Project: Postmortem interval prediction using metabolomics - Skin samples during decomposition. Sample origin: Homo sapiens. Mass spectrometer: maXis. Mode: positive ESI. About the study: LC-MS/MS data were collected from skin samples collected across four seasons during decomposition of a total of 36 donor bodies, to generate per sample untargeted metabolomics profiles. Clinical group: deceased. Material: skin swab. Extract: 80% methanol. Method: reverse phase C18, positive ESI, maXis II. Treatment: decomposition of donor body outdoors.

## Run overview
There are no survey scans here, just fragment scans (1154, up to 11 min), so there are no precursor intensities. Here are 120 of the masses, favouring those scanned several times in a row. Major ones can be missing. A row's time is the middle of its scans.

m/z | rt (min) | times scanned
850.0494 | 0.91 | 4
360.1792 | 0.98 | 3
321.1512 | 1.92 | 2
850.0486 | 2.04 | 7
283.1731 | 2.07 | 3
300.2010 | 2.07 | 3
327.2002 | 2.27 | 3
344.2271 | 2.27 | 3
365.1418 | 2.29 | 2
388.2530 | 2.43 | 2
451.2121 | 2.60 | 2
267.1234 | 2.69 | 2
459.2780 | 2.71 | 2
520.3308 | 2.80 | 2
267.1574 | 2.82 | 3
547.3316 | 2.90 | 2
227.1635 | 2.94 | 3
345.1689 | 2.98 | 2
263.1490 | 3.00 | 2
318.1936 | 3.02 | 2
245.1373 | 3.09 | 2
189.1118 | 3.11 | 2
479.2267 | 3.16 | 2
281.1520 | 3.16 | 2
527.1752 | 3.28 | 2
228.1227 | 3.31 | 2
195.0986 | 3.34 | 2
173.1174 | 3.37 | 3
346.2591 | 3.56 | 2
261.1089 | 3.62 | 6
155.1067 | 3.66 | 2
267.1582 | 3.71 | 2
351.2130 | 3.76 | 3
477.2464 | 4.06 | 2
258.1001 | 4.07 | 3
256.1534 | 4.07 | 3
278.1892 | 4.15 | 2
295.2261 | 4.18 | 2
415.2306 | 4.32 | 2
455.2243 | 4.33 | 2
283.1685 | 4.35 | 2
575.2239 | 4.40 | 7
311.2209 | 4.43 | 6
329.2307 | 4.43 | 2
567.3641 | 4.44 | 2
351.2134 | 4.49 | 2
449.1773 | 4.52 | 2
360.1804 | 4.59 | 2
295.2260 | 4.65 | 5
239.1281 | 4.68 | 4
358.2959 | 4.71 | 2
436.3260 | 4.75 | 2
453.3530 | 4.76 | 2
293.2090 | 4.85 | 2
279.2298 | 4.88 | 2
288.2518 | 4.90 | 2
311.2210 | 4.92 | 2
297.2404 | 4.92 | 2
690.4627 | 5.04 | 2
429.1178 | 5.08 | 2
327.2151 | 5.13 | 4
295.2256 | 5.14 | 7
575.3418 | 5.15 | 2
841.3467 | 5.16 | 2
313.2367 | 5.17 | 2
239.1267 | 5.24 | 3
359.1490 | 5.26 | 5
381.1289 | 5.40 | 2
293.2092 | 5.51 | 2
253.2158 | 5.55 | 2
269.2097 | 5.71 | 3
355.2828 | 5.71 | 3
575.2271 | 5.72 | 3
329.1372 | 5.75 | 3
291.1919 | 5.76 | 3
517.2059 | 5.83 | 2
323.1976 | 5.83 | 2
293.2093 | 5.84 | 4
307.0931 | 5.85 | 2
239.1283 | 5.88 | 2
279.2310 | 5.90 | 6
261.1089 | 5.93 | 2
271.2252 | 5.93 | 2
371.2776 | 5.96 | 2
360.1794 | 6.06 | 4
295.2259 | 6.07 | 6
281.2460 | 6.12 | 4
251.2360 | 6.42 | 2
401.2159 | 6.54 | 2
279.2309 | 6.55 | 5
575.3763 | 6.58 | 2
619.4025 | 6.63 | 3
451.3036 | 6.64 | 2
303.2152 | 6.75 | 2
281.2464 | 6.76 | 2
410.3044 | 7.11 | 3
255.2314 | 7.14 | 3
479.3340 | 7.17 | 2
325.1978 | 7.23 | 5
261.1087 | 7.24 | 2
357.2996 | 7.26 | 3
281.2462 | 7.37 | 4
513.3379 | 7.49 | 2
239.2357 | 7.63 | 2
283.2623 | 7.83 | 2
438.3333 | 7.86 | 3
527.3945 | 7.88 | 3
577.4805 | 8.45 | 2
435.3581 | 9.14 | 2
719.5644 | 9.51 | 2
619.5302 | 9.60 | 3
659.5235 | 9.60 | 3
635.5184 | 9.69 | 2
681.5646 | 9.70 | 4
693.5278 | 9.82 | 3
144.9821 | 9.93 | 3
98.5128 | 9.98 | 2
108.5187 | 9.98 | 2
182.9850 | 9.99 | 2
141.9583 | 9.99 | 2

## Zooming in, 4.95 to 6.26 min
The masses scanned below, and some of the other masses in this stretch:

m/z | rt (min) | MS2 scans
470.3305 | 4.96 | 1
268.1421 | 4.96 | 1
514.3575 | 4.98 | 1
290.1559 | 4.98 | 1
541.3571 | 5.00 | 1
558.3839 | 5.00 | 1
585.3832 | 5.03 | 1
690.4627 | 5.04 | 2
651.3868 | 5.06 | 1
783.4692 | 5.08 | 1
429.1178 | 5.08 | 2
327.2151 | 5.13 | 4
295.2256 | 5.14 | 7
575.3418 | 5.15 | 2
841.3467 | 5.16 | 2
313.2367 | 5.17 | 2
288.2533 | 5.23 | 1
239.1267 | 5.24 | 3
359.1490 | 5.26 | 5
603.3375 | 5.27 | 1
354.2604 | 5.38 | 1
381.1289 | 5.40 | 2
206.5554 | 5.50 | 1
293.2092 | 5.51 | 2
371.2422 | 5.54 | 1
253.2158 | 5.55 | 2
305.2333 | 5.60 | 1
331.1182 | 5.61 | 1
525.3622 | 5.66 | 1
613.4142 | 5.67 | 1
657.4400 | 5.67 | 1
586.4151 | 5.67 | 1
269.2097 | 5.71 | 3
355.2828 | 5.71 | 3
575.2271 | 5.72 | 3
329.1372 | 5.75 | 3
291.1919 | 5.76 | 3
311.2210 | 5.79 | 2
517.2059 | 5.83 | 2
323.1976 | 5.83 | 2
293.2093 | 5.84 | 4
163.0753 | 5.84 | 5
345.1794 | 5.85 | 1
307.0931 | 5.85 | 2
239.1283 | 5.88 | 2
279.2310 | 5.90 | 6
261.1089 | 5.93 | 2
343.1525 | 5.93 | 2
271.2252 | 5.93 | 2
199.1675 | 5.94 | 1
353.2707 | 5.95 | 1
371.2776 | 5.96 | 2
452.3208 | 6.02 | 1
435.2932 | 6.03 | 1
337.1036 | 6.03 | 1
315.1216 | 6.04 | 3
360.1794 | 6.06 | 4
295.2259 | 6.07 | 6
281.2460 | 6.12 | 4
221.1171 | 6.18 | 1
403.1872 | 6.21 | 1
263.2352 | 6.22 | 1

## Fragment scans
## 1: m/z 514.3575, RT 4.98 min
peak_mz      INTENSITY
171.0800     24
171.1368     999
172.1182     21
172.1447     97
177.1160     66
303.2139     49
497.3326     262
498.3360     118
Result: C24H52NO10+; most likely C24H48O10 as [M+NH4]+. No structure assigned.
Peak assignments:
- m/z 171.1368 C10H19O2+
- m/z 497.3326 C24H49O10+ loss of NH3
Candidates for C24H48O10 [M+NH4]+, with the chance of each:
- CCCCCCCC(=O)OCCOCCOCCOCCOCCOCCOCCOCCO 42%
- CCCCC(CC)C(=O)OCCOCCOCCOCCOCCOCCOCCOCCO 23%
- none of these 35%

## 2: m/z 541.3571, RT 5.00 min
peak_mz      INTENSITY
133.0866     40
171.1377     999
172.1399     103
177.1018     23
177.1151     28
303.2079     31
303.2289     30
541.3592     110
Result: [M+H]+ of C26H52O11; best candidate, uncertain: CCCCCCCC(=O)OCCOCCOCCOCCOCCOCCOCCOCCOCCO. Class: Fatty Acyls.
Peak assignments:
- m/z 133.0866 C6H13O3+
- m/z 171.1377 C10H19O2+
- m/z 541.3592 C26H53O11+ precursor
Candidates for C26H52O11 [M+H]+, with the chance of each:
- CCCCCCCC(=O)OCCOCCOCCOCCOCCOCCOCCOCCOCCO 51%
- CCCCC(CC)C(=O)OCCOCCOCCOCCOCCOCCOCCOCCOCCO 14%
- none of these 35%

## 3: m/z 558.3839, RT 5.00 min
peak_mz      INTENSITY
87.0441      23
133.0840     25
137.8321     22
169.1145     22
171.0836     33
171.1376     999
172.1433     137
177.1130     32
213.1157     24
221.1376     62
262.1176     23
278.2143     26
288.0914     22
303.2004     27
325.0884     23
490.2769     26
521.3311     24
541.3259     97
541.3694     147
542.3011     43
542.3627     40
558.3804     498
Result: Comes out with scan 2, and together they fit one molecule, C26H52O11, as [M+H]+ there and [M+NH4]+ here. The ion is then C26H56NO11+.
Peak assignments:
- m/z 171.1376 C10H19O2+
- m/z 221.1376 C10H21O5+
- m/z 558.3804 C26H56NO11+ precursor

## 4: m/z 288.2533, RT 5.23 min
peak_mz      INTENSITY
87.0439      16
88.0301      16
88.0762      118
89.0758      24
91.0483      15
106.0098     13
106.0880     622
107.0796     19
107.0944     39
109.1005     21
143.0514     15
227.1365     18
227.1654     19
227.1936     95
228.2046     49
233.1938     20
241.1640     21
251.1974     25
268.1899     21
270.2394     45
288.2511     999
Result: C16H34NO3+; most likely C16H33NO3 as [M+H]+. No structure assigned. Class: Fatty Acyls.
Peak assignments:
- m/z 88.0762 C4H10NO+
- m/z 106.0880 C4H12NO2+ loss of C12H22O
- m/z 288.2511 C16H34NO3+ precursor
Candidates for C16H33NO3 [M+H]+, with the chance of each:
- Lauryl diethanolamide, CCCCCCCCCCCC(=O)N(CCO)CCO 34%
- none of these 66%

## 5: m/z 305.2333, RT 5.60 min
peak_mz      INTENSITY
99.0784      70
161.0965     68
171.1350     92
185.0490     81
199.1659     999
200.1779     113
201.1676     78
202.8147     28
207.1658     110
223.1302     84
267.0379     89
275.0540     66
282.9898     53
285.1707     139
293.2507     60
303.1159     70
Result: Best ion formula, uncertain: C16H33O5+. This scan alone may not settle the call. Much of the strong signal is not assigned to this ion.

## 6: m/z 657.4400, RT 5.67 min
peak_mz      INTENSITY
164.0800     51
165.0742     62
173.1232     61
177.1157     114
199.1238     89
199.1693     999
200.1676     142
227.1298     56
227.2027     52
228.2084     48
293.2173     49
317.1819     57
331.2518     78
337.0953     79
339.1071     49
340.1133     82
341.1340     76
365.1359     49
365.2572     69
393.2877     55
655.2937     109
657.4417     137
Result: Best ion formula, uncertain: C32H65O13+.
Peak assignments:
- m/z 165.0742 C6H13O5+
- m/z 199.1693 C12H23O2+
- m/z 227.1298 C12H19O4+
- m/z 227.2027 C14H27O2+
- m/z 331.2518 C18H35O5+
- m/z 365.2572 C18H37O7+
- m/z 393.2877 C20H41O7+
- m/z 657.4417 C32H65O13+ precursor
Candidates for C32H64O13 [M+H]+, with the chance of each:
- CCCCCCCCCC(=O)OCCOCCOCCOCCOCCOCCOCCOCCOCCOCCOCCO 29%
- none of these 71%

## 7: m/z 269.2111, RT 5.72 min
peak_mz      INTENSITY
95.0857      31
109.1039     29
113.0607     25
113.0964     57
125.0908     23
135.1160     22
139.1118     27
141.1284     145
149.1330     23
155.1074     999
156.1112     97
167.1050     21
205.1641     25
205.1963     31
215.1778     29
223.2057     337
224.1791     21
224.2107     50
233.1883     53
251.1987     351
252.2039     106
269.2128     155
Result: Composition C16H29O3+; not identified further.
Peak assignments:
- m/z 113.0964 C7H13O+ loss of C9H16O2
- m/z 141.1284 C9H17O+ loss of C7H12O2
- m/z 155.1074 C9H15O2+ loss of C7H14O
- m/z 223.2057 C15H27O+ loss of CH2O2
- m/z 233.1883 C16H25O+ loss of 2 H2O
- m/z 251.1987 C16H27O2+ loss of H2O
- m/z 269.2128 C16H29O3+ precursor

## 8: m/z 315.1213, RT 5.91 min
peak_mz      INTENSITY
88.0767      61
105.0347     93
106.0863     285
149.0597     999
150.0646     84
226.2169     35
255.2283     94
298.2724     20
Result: [M+H]+ of C18H18O5, probably Diethylene glycol dibenzoate, O=C(OCCOCCOC(=O)c1ccccc1)c1ccccc1. This scan alone may not settle the call.
Peak assignments:
- m/z 105.0347 C7H5O+ benzoyl
- m/z 149.0597 C9H9O2+ (*CCOC(=O)c1ccccc1)
Candidates for C18H18O5 [M+H]+, with the chance of each:
- Diethylene glycol dibenzoate, O=C(OCCOCCOC(=O)c1ccccc1)c1ccccc1 87%
- none of these 13%

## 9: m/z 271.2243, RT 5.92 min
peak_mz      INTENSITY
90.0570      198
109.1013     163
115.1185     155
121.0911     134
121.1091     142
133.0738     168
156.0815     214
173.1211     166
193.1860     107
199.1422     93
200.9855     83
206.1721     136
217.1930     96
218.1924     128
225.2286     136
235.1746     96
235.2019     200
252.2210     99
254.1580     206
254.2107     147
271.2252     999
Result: Best ion formula, uncertain: C16H31O3+. This scan alone may not settle the call. Much of the strong signal is not assigned to this ion.

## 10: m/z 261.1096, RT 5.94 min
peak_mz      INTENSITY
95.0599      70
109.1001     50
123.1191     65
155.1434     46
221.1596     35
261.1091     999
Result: Composition C13H18NaO4+; not identified further. This ion alone may not settle the call.

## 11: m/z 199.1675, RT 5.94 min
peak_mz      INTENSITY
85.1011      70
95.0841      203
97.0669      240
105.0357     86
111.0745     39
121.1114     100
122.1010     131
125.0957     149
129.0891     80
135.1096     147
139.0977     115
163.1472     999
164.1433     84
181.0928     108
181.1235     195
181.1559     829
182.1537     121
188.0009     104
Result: [M+H]+ of C12H22O2; a weak lead is 5-Dodecanolide, CCCCCCCC1CCCC(=O)O1 or something close to it.

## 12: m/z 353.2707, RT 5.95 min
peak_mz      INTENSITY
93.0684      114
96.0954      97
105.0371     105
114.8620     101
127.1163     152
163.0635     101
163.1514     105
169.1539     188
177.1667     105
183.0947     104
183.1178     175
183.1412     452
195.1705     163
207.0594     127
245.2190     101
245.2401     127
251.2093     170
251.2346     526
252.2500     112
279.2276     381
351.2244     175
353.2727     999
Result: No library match. Formula: undetermined.

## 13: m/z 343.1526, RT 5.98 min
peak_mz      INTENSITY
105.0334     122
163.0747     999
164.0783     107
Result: [M+H]+ of C20H22O5; best candidate, uncertain: Di(propylene glycol) dibenzoate, CC(COCC(C)OC(=O)c1ccccc1)OC(=O)c1ccccc1.
Peak assignments:
- m/z 105.0334 C7H5O+
- m/z 163.0747 C10H11O2+ loss of C10H12O3
Candidates for C20H22O5 [M+H]+, with the chance of each:
- Di(propylene glycol) dibenzoate, CC(COCC(C)OC(=O)c1ccccc1)OC(=O)c1ccccc1 61%
- 2-(2-benzoyloxypropoxy)propyl benzoate, CC(COC(=O)c1ccccc1)OCC(C)OC(=O)c1ccccc1 11%
- 3-(3-benzoyloxypropoxy)propyl benzoate, O=C(OCCCOCCCOC(=O)c1ccccc1)c1ccccc1 10%
- 2-(1-benzoyloxypropan-2-yloxy)propyl benzoate, CC(COC(=O)c1ccccc1)OC(C)COC(=O)c1ccccc1 9%
- none of these 9%

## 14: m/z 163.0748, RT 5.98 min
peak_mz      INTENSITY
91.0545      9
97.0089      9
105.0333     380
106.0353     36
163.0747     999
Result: Composition C10H11O2+; not identified further. Possibly formed in the source.
Peak assignments:
- m/z 105.0333 C7H5O+ loss of C3H6O
- m/z 163.0747 C10H11O2+ precursor

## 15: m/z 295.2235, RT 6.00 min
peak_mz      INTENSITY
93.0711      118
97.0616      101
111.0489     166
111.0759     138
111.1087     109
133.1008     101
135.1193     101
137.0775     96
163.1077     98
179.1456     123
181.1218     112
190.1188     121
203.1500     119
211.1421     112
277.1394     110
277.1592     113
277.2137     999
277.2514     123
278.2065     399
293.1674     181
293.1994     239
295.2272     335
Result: Composition C18H31O3+; not identified further. This scan alone may not settle the call. Much of the strong signal is not assigned to this ion.

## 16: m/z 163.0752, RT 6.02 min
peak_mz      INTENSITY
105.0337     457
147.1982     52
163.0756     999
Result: Composition C10H11O2+; not identified further. This scan alone may not settle the call.
Peak assignments:
- m/z 105.0337 C7H5O+ loss of C3H6O
- m/z 163.0756 C10H11O2+ precursor
Candidates, with the chance of each:
- Allyl benzoate, C=CCOC(=O)c1ccccc1 as [M+H]+ 34%
- Benzoylacetone, CC(=O)CC(=O)c1ccccc1 as [M+H]+ 10%
- 3-hydroxypropyl benzoate, O=C(OCCCO)c1ccccc1 as [M+H-H2O]+ 5%
- none of these 51%

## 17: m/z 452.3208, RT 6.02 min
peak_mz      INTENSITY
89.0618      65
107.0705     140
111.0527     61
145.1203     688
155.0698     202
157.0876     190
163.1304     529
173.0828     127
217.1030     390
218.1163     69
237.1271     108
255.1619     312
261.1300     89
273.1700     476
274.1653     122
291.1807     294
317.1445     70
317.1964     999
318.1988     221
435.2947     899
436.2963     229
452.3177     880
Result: Composition C22H46NO8+; not identified further. This ion alone may not settle the call. Much of the strong signal is not assigned to this ion.

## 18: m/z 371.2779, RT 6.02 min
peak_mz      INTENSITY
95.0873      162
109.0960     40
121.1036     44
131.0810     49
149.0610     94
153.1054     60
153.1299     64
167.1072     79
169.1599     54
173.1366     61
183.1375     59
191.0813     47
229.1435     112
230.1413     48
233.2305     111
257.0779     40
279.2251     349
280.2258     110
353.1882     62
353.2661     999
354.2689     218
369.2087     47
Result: Best ion formula, uncertain: C21H39O5+. This scan alone may not settle the call.
Peak assignments:
- m/z 95.0873 C7H11+
- m/z 149.0610 C9H9O2+
- m/z 167.1072 C10H15O2+
- m/z 169.1599 C11H21O+
- m/z 183.1375 C11H19O2+ loss of C10H20O3
- m/z 229.1435 C12H21O4+ loss of C9H18O
- m/z 353.2661 C21H37O4+ loss of H2O

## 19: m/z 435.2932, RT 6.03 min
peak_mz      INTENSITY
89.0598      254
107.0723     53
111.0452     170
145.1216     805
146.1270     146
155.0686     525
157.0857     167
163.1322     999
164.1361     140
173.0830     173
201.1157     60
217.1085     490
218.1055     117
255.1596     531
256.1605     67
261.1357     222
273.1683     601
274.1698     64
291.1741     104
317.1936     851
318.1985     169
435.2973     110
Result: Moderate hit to Bis[2-(2-butoxyethoxy)ethyl] hexandioate, CCCCOCCOCCOC(=O)CCCCC(=O)OCCOCCOCCCC; C22H42O8 as [M+H]+. The formula is firmer than the structure.
Peak assignments:
- m/z 89.0598 C4H9O2+
- m/z 111.0452 C6H7O2+
- m/z 145.1216 C8H17O2+
- m/z 155.0686 C8H11O3+
- m/z 157.0857 C8H13O3+
- m/z 163.1322 C8H19O3+
- m/z 217.1085 C10H17O5+
- m/z 261.1357 C12H21O6+ loss of C10H22O2
- m/z 273.1683 C14H25O5+ loss of C8H18O3
- m/z 317.1936 C16H29O6+ loss of C6H14O2
- m/z 435.2973 C22H43O8+ precursor

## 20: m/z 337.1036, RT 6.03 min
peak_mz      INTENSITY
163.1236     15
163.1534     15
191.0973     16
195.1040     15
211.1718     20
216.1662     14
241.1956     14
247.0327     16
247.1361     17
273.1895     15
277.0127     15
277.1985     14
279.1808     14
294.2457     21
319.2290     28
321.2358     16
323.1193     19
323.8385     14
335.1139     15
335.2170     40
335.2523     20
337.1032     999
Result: Best ion formula, uncertain: C18H18NaO5+. This ion alone may not settle the call.

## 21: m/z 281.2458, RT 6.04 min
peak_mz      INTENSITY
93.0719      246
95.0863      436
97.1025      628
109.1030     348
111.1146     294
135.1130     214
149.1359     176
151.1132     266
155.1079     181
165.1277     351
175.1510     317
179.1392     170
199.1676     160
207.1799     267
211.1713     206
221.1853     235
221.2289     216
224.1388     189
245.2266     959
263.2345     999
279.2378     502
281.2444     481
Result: Tentatively the lipid FA 18:2 (C18H32O2, [M+H]+).

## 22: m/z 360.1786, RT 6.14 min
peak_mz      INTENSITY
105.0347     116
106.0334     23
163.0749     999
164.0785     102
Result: [M+NH4]+ of C20H22O5; best candidate, uncertain: Di(propylene glycol) dibenzoate, CC(COCC(C)OC(=O)c1ccccc1)OC(=O)c1ccccc1. Class: Benzene and substituted derivatives.
Peak assignments:
- m/z 105.0347 C7H5O+
- m/z 163.0749 C10H11O2+ loss of C10H15NO3
Candidates for C20H22O5 [M+NH4]+, with the chance of each:
- Di(propylene glycol) dibenzoate, CC(COCC(C)OC(=O)c1ccccc1)OC(=O)c1ccccc1 63%
- 2-(2-benzoyloxypropoxy)propyl benzoate, CC(COC(=O)c1ccccc1)OCC(C)OC(=O)c1ccccc1 14%
- 2-(1-benzoyloxypropan-2-yloxy)propyl benzoate, CC(COC(=O)c1ccccc1)OC(C)COC(=O)c1ccccc1 6%
- 3-(3-benzoyloxypropoxy)propyl benzoate, O=C(OCCCOCCCOC(=O)c1ccccc1)c1ccccc1 4%
- none of these 13%

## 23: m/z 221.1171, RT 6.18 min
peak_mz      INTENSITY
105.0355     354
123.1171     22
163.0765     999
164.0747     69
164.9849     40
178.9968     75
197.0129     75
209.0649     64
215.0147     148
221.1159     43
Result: Composition C13H17O3+; not identified further. This scan alone may not settle the call.
Peak assignments:
- m/z 163.0765 C10H11O2+ loss of C3H6O
- m/z 221.1159 C13H17O3+ precursor

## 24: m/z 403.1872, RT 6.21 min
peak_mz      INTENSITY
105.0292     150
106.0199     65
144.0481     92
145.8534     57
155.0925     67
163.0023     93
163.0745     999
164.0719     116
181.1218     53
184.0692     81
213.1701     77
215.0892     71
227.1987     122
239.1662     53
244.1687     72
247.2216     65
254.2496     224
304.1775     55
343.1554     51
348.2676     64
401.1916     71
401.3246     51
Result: Best ion formula, uncertain: C21H27N2O6+. This scan alone may not settle the call.
Peak assignments:
- m/z 105.0292 C2H5N2O3+
- m/z 163.0745 C10H11O2+
- m/z 164.0719 C9H10NO2+
- m/z 181.1218 C11H17O2+
- m/z 215.0892 C10H15O5+ loss of C11H12N2O
- m/z 239.1662 C14H23O3+ loss of C7H4N2O3
- m/z 244.1687 C16H22NO+ loss of C5H5NO5
- m/z 343.1554 C20H23O5+ loss of CH4N2O

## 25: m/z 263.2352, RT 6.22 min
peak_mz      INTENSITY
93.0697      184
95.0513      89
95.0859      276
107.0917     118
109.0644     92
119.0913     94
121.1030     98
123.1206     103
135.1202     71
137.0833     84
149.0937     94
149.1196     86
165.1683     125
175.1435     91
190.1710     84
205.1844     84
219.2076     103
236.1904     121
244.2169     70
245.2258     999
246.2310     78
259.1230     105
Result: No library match. Formula candidates: C18H31O+ 0.90. If C18H31O+: peaks explained: 245.2258 C18H29+, 121.1030 C9H13+, 109.0644 C7H9O+, 95.0859 C7H11+, 93.0697 C7H9+. Precursor loses H2O to 245.2258.

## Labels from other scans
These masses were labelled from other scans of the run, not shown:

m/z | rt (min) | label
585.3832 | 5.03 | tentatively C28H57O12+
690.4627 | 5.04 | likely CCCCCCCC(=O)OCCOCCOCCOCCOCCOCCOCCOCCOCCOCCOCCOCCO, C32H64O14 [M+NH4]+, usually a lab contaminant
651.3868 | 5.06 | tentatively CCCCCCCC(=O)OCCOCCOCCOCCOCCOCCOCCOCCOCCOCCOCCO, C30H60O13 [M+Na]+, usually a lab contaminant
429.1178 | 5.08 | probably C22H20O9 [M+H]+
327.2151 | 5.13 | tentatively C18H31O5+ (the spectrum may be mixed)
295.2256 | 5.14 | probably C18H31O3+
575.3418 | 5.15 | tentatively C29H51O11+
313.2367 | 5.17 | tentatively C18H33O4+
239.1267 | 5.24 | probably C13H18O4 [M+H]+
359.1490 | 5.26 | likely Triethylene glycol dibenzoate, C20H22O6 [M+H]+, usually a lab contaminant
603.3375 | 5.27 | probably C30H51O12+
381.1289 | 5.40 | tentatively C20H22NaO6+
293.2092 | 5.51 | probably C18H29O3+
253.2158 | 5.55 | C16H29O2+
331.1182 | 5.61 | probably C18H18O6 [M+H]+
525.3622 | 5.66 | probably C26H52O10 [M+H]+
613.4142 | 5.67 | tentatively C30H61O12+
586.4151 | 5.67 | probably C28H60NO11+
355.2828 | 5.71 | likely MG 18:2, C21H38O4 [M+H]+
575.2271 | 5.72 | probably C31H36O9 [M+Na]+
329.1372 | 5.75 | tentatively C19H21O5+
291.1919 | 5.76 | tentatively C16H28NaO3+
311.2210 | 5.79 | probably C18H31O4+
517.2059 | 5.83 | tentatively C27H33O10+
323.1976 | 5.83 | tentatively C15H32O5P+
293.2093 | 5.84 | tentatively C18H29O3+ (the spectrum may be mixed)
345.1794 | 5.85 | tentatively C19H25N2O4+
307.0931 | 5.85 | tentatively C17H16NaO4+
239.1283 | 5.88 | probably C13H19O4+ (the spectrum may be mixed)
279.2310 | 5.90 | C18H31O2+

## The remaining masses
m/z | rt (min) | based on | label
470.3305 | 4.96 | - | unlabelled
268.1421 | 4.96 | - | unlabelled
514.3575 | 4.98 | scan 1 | probably C24H48O10 [M+NH4]+
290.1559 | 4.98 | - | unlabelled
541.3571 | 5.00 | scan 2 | tentatively CCCCCCCC(=O)OCCOCCOCCOCCOCCOCCOCCOCCOCCO, C26H52O11 [M+H]+, usually a lab contaminant
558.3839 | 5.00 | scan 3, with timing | probably [M+NH4]+ of the molecule that gives 541.3571 (tentatively CCCCCCCC(=O)OCCOCCOCCOCCOCCOCCOCCOCCOCCO), usually a lab contaminant
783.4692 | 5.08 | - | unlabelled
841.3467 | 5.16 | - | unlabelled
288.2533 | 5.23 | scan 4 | probably C16H33NO3 [M+H]+
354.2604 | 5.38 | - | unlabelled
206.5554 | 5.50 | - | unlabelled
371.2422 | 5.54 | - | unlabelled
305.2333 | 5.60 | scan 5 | tentatively C16H33O5+ (the spectrum may be mixed)
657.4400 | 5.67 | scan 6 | tentatively C32H65O13+
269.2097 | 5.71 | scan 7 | C16H29O3+
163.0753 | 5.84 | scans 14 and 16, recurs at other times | C10H11O2+ (perhaps background, or a peak's tail)
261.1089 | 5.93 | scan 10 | probably C13H18NaO4+
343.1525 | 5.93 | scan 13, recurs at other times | tentatively Di(propylene glycol) dibenzoate, C20H22O5 [M+H]+, usually a lab contaminant (perhaps background, or a peak's tail)
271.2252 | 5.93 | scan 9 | tentatively C16H31O3+ (the spectrum may be mixed)
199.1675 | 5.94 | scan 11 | tentatively 5-Dodecanolide or an isomer, C12H22O2 [M+H]+
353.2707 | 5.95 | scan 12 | unlabelled
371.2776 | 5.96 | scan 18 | tentatively C21H39O5+
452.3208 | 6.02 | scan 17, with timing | probably [M+NH4]+ of the molecule that gives 435.2932 (tentatively Bis[2-(2-butoxyethoxy)ethyl] hexandioate or an isomer), usually a lab contaminant
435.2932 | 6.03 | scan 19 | tentatively Bis[2-(2-butoxyethoxy)ethyl] hexandioate or an isomer, C22H42O8 [M+H]+, usually a lab contaminant
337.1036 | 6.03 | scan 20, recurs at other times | tentatively C18H18NaO5+ (perhaps background, or a peak's tail)
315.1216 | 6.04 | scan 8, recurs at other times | likely Diethylene glycol dibenzoate, C18H18O5 [M+H]+, usually a lab contaminant (perhaps background, or a peak's tail)
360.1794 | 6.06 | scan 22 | tentatively Di(propylene glycol) dibenzoate, C20H22O5 [M+NH4]+, usually a lab contaminant
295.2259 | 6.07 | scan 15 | probably C18H31O3+ (the spectrum may be mixed)
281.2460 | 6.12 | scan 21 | tentatively FA 18:2, C18H32O2 [M+H]+
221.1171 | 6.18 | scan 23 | probably C13H17O3+
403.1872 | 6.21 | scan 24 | tentatively C21H27N2O6+
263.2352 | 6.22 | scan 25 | unlabelled

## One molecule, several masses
- At 5.00 min, 2 masses probably come from one molecule, tentatively CCCCCCCC(=O)OCCOCCOCCOCCOCCOCCOCCOCCOCCO (C26H52O11), usually a lab contaminant: 541.3571 [M+H]+ and 558.3839 [M+NH4]+.
- At 6.03 min, 2 masses probably come from one molecule, tentatively Bis[2-(2-butoxyethoxy)ethyl] hexandioate or an isomer (C22H42O8), usually a lab contaminant: 435.2932 [M+H]+ and 452.3208 [M+NH4]+.